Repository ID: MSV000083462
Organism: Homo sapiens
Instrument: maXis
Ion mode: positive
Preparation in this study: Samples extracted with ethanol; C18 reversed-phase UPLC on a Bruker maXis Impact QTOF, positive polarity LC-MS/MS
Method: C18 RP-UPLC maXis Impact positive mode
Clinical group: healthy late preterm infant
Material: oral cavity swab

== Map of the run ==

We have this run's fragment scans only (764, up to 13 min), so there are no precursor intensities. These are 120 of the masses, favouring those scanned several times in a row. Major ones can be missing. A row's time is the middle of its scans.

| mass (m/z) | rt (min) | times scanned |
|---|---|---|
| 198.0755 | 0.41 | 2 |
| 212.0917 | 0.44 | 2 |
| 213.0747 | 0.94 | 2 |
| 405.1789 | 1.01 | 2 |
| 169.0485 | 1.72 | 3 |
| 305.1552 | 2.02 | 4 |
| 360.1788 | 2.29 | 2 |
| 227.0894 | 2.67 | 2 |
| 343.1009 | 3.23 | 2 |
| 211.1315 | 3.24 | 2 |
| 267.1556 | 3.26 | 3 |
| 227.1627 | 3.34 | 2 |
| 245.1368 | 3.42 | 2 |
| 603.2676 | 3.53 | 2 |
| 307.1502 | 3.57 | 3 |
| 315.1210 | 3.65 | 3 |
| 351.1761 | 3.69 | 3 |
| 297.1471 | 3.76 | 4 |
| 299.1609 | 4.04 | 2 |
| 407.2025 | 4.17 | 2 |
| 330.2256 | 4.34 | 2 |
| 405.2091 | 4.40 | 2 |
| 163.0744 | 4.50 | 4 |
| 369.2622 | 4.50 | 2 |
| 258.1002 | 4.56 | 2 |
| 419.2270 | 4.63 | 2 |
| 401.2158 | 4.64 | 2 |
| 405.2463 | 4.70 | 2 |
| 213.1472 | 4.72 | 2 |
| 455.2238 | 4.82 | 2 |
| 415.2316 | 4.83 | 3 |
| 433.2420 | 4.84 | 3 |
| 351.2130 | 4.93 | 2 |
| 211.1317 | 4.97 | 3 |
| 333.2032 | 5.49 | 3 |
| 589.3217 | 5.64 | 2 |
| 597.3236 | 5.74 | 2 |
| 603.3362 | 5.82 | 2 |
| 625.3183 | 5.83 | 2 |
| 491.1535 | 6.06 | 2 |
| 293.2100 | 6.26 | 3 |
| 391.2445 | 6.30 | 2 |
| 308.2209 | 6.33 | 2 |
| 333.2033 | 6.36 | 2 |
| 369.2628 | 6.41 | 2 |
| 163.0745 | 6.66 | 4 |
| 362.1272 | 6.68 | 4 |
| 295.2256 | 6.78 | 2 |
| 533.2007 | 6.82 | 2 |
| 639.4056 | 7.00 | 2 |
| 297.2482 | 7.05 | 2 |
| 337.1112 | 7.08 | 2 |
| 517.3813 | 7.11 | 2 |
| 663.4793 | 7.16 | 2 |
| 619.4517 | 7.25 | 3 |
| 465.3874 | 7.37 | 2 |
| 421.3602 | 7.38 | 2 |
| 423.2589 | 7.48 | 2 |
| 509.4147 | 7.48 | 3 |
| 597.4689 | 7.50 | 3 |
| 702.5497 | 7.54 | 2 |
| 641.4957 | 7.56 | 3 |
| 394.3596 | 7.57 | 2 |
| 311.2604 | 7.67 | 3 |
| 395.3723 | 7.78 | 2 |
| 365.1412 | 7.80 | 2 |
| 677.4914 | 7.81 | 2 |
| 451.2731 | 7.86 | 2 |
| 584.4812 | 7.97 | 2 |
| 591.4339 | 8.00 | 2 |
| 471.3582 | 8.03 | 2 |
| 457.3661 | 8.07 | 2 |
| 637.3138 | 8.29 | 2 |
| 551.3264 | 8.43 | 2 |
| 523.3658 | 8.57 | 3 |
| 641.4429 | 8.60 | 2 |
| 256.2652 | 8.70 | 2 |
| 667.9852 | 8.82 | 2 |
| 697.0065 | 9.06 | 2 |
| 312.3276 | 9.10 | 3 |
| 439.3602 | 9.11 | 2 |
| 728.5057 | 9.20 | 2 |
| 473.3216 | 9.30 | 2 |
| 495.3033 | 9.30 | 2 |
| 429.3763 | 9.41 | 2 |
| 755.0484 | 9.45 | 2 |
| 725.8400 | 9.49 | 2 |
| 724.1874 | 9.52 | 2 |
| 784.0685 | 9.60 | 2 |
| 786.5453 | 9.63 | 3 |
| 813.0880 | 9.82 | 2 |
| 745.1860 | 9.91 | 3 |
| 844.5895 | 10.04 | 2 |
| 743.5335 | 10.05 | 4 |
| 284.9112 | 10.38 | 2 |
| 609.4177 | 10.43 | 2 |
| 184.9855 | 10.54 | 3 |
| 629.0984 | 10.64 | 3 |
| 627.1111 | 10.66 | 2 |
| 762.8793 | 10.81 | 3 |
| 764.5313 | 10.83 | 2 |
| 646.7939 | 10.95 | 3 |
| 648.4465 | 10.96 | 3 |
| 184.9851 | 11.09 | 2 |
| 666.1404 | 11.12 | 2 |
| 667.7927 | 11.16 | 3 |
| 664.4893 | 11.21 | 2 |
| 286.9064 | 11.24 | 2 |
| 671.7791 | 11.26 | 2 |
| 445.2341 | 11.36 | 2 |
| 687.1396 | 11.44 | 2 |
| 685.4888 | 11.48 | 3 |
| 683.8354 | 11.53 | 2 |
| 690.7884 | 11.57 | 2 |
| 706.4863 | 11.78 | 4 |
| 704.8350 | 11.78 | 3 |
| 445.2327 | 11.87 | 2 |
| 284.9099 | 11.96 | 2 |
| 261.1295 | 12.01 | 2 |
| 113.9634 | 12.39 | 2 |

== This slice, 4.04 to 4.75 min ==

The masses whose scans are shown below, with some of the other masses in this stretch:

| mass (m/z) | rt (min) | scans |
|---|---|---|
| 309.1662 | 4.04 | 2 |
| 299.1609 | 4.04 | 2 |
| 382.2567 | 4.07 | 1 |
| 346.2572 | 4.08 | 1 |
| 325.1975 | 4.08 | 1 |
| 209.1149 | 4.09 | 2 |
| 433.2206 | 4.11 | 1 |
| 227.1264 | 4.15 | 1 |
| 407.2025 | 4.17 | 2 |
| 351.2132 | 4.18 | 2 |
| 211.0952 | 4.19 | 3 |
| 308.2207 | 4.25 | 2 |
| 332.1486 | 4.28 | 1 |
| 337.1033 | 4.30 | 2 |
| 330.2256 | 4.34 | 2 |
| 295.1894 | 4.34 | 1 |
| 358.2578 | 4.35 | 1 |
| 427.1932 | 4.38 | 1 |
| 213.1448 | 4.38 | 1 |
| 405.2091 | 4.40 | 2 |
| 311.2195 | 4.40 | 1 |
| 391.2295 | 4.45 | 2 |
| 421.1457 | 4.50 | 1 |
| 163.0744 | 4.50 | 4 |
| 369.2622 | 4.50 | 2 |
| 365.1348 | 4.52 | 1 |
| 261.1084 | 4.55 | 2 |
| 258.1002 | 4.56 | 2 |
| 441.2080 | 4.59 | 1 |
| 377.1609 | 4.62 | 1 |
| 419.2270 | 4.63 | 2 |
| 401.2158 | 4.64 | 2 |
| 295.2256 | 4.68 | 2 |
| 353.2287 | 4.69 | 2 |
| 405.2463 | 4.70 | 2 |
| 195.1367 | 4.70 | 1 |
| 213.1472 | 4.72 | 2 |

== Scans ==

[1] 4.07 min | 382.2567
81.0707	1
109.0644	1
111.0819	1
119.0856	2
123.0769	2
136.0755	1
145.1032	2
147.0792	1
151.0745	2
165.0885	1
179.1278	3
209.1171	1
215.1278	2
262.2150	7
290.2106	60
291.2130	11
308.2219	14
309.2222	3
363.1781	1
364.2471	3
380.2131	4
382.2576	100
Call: Fragment formulas: 308.2219 C18H30NO3+, 290.2106 C18H28NO2+, 262.2150 C17H28NO+. Ion C21H36NO5+, likely [M+H]+ of C21H35NO5; structure open.

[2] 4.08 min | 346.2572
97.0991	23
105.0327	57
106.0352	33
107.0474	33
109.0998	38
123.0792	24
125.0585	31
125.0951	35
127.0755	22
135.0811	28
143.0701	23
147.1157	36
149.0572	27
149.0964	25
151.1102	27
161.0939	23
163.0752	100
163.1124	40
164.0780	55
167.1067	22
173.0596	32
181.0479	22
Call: Best ion formula, uncertain: C18H36NO5+. A better scan would help confirm this.

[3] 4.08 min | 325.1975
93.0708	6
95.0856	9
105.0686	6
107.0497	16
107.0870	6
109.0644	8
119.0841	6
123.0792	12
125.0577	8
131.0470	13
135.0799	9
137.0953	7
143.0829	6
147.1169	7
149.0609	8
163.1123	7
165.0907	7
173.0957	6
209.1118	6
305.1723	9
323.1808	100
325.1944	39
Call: Fragments with one fitting formula: 95.0856 C7H11+, 93.0708 C7H9+. Formula candidates: C13H29N2O7+, score 0.16.

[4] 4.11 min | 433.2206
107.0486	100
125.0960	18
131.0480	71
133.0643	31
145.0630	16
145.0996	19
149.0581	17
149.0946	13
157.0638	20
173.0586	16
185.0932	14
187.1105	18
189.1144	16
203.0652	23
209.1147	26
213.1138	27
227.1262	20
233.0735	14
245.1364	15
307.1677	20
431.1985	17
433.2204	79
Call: Ion C24H33O7+, likely [M+H]+ of C24H32O7; structure open. A better scan would help confirm this.

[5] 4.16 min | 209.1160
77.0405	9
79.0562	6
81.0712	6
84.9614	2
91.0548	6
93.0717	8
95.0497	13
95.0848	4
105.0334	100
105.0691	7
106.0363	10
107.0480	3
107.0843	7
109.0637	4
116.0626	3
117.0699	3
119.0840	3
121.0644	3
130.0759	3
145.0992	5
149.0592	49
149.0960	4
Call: Ion C12H17O3+, likely [M+H]+ of C12H16O3; structure open. Class: Benzene and substituted derivatives. A better scan would help confirm this.
Structure candidates for C12H16O3 [M+H]+, most likely first: 2-propoxyethyl benzoate, CCCOCCOC(=O)c1ccccc1: 0.30; 2-propan-2-yloxyethyl benzoate, CC(C)OCCOC(=O)c1ccccc1: 0.08; none of these: 0.62

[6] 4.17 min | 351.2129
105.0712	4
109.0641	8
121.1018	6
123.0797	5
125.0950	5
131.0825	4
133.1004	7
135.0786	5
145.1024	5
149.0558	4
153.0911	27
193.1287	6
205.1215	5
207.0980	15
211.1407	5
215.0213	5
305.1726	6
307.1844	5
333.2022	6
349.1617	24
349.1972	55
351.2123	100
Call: Mass differences fit H2O to 333.2022. Best ion formula, uncertain: C20H31O5+. A better scan would help confirm this.

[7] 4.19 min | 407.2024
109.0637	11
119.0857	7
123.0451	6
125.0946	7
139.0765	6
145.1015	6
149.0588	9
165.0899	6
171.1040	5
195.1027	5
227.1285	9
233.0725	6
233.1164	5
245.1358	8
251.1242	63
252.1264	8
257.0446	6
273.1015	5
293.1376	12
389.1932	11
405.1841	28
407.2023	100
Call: Best ion formula, uncertain: C22H31O7+. A better scan would help confirm this.

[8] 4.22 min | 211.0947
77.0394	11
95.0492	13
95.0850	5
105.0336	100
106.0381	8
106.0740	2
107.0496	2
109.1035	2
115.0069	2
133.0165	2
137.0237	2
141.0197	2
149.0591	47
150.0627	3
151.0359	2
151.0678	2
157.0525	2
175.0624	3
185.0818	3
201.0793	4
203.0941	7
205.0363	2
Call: Peaks explained: 149.0591 C9H9O2+, 105.0336 C7H5O+. [M+H]+ of C11H14O4, probably 2-(2-Hydroxyethoxy)ethyl benzoate, O=C(OCCOCCO)c1ccccc1. Class: Benzene and substituted derivatives.
Structure candidates for C11H14O4 [M+H]+, most likely first: 2-(2-Hydroxyethoxy)ethyl benzoate, O=C(OCCOCCO)c1ccccc1: 0.73; none of these: 0.27

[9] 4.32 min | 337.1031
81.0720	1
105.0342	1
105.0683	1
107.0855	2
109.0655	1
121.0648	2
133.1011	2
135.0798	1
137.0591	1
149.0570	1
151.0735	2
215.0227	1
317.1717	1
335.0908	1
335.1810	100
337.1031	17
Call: Composition C18H18NaO5+; not identified further. A better scan would help confirm this. Some main peaks are unassigned, so the spectrum may be mixed.

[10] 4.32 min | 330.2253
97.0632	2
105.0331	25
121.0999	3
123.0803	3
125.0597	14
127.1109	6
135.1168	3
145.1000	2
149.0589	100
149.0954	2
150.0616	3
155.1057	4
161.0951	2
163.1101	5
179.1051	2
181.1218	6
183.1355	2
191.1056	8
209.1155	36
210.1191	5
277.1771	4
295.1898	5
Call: Ion C17H32NO5+, likely [M+NH4]+ of C17H28O5; structure open. A better scan would help confirm this.

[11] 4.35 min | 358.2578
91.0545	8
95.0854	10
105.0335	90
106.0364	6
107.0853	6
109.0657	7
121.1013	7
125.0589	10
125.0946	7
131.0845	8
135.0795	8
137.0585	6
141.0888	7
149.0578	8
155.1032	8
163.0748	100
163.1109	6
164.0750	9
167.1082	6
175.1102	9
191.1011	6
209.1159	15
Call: Best ion formula, uncertain: C19H36NO5+. A better scan would help confirm this.

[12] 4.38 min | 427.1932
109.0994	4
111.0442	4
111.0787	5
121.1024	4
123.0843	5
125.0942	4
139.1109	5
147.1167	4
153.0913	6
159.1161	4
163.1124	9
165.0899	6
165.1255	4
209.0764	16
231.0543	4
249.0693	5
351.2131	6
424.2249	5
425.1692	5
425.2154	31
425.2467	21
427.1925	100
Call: Composition C19H32NaO9+; not identified further. Class: Glycerolipids. This ion alone may not settle the call.

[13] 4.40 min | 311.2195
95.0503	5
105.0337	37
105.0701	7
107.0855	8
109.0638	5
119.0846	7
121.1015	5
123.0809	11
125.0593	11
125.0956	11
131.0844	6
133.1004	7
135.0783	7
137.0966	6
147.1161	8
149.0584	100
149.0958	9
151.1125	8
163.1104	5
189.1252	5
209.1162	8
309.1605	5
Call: Assigned ions: 149.0584 C9H9O2+, 125.0956 C8H13O+, 105.0337 C7H5O+. Best ion formula, uncertain: C18H31O4+.

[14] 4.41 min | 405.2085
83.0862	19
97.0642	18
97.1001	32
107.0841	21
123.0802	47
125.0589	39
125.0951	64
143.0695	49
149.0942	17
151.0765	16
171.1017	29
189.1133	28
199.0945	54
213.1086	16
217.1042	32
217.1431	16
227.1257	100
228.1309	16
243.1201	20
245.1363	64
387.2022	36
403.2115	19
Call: Fragments: 245.1363 C12H21O5+, 227.1257 C12H19O4+, 125.0951 C8H13O+. Best ion formula, uncertain: C19H33O9+.

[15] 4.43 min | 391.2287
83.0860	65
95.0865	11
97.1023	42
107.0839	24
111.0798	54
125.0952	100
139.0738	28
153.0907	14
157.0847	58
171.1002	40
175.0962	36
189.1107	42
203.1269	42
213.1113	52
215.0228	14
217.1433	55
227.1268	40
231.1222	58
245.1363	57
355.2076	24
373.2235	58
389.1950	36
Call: Mass differences fit 2 H2O to 355.2076. Peaks explained: 231.1222 C11H19O5+, 157.0847 C8H13O3+, 125.0952 C8H13O+, 83.0860 C6H11+. Best ion formula, uncertain: C19H35O8+.

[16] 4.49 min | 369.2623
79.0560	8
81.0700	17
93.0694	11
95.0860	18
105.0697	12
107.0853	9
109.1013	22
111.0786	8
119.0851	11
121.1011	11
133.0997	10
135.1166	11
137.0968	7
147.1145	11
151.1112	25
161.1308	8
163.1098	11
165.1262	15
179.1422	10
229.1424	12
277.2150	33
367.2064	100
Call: Ion C21H37O5+, likely [M+H]+ of C21H36O5; structure open.

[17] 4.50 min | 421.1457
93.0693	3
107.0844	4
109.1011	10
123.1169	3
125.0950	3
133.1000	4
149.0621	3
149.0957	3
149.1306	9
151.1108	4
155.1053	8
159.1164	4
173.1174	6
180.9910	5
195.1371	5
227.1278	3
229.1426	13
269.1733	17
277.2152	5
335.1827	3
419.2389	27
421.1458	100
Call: Best ion formula, uncertain: C19H26NaO9+. A better scan would help confirm this.

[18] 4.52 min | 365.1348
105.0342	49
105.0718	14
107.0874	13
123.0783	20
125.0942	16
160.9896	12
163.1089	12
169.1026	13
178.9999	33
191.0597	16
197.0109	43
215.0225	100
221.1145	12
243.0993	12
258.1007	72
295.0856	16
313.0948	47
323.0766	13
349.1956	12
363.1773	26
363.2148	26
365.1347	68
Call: Best ion formula, uncertain: C20H22NaO5+. A better scan would help confirm this.

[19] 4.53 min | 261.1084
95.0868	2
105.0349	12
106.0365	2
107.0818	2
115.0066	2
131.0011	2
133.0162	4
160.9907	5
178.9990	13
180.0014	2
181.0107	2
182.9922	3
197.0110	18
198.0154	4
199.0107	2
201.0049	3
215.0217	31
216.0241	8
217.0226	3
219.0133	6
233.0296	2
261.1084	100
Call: Best ion formula, uncertain: C13H18NaO4+. This ion alone may not settle the call.

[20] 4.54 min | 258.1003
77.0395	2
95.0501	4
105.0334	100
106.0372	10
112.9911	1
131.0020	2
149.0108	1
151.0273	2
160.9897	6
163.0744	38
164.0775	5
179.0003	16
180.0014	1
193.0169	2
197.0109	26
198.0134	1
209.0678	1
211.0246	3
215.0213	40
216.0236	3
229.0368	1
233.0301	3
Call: Likely calcium adduct ion: CaC10H20NO4+.

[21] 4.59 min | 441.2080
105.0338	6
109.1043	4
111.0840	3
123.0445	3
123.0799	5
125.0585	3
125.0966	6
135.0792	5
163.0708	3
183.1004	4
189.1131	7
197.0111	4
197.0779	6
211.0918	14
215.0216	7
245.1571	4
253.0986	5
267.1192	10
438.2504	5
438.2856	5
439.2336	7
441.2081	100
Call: Best ion formula, uncertain: C20H34NaO9+.

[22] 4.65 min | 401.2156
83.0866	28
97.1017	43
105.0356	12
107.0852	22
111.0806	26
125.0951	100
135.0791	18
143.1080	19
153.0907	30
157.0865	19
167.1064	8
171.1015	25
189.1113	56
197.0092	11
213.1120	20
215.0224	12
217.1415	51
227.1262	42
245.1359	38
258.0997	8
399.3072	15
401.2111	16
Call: Assigned ions: 217.1415 C11H21O4+, 189.1113 C9H17O4+, 125.0951 C8H13O+. Best ion formula, uncertain: C20H33O8+.

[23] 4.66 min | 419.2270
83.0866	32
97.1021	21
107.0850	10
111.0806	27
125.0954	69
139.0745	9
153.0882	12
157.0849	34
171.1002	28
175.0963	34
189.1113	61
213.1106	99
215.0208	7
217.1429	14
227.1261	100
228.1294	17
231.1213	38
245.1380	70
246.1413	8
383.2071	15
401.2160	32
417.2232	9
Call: Mass differences fit H2O to 401.2160. Fragment formulas: 245.1380 C12H21O5+, 227.1261 C12H19O4+, 213.1106 C11H17O4+, 125.0954 C8H13O+. Best ion formula, uncertain: C20H35O9+.

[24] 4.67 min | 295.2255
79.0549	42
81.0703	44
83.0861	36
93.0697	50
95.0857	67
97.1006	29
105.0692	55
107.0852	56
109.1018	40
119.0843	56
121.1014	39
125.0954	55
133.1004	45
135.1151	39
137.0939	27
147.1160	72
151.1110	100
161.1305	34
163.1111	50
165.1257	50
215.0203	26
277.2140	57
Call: Assigned ions: 151.1110 C10H15O+, 147.1160 C11H15+, 95.0857 C7H11+. Best ion formula, uncertain: C18H31O3+.

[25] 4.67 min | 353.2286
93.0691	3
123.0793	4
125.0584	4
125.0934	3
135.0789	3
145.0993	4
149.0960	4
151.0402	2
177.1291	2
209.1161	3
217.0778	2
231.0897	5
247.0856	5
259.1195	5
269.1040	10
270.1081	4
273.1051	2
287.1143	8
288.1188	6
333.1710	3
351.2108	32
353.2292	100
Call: Best ion formula, uncertain: C20H33O5+. A better scan would help confirm this.

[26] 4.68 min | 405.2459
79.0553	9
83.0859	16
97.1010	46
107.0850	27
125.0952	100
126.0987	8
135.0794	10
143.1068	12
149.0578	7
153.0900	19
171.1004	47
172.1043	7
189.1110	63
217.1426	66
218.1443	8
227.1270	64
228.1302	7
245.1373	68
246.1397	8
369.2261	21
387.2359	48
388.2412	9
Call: Mass differences fit H2O to 387.2359. Best ion formula, uncertain: C20H37O8+.

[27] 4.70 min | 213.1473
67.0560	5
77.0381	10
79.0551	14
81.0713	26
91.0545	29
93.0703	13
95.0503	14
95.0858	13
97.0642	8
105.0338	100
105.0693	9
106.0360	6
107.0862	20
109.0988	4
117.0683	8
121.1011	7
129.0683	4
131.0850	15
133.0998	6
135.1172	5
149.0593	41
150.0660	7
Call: Composition C12H21O3+; not identified further. A better scan would help confirm this.

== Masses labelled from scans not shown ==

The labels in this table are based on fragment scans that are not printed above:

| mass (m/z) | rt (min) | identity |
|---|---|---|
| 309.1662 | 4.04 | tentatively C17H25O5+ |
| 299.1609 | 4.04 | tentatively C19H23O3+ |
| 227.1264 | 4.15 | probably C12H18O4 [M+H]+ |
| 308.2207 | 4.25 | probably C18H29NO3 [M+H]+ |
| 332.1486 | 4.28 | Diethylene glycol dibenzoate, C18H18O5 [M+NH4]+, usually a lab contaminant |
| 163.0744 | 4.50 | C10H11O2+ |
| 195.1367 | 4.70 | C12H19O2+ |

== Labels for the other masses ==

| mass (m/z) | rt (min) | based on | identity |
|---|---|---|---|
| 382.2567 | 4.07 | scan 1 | probably C21H35NO5 [M+H]+ |
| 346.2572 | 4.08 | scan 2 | tentatively C18H36NO5+ |
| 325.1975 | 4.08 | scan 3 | no label |
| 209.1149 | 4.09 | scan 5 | probably C12H16O3 [M+H]+ |
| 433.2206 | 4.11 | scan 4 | probably C24H32O7 [M+H]+ |
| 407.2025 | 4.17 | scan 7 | tentatively C22H31O7+ |
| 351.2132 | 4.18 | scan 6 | tentatively C20H31O5+ |
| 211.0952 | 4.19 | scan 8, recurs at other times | likely 2-(2-Hydroxyethoxy)ethyl benzoate, C11H14O4 [M+H]+, usually a lab contaminant (perhaps background, or a peak's tail) |
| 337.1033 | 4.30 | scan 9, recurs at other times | probably C18H18NaO5+ (the spectrum may be mixed) (perhaps background, or a peak's tail) |
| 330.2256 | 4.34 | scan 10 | probably C17H28O5 [M+NH4]+ |
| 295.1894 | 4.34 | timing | probably [M+H-H2O]+ of the molecule that gives 330.2256 (C17H28O5) |
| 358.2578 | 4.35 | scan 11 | tentatively C19H36NO5+ |
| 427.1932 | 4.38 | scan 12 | probably C19H32NaO9+ |
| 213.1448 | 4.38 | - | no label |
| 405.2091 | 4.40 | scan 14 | tentatively C19H33O9+ |
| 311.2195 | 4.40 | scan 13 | tentatively C18H31O4+ |
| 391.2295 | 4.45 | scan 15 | tentatively C19H35O8+ |
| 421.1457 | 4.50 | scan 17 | tentatively C19H26NaO9+ |
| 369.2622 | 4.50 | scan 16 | probably C21H36O5 [M+H]+ |
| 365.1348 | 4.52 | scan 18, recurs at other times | tentatively C20H22NaO5+ (perhaps background, or a peak's tail) |
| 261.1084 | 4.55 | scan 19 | tentatively C13H18NaO4+ |
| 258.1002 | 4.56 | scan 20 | probably a calcium adduct ion |
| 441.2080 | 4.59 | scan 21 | tentatively C20H34NaO9+ |
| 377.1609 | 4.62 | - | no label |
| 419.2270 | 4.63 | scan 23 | tentatively C20H35O9+ |
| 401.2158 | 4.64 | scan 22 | tentatively C20H33O8+ |
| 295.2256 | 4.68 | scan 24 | tentatively C18H31O3+ |
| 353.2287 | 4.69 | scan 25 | tentatively C20H33O5+ |
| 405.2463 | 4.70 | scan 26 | tentatively C20H37O8+ |
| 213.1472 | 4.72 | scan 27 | probably C12H21O3+ |

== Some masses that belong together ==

- At 4.34 min, 2 masses probably come from one molecule, C17H28O5: 330.2256 [M+NH4]+ and 295.1894 [M+H-H2O]+.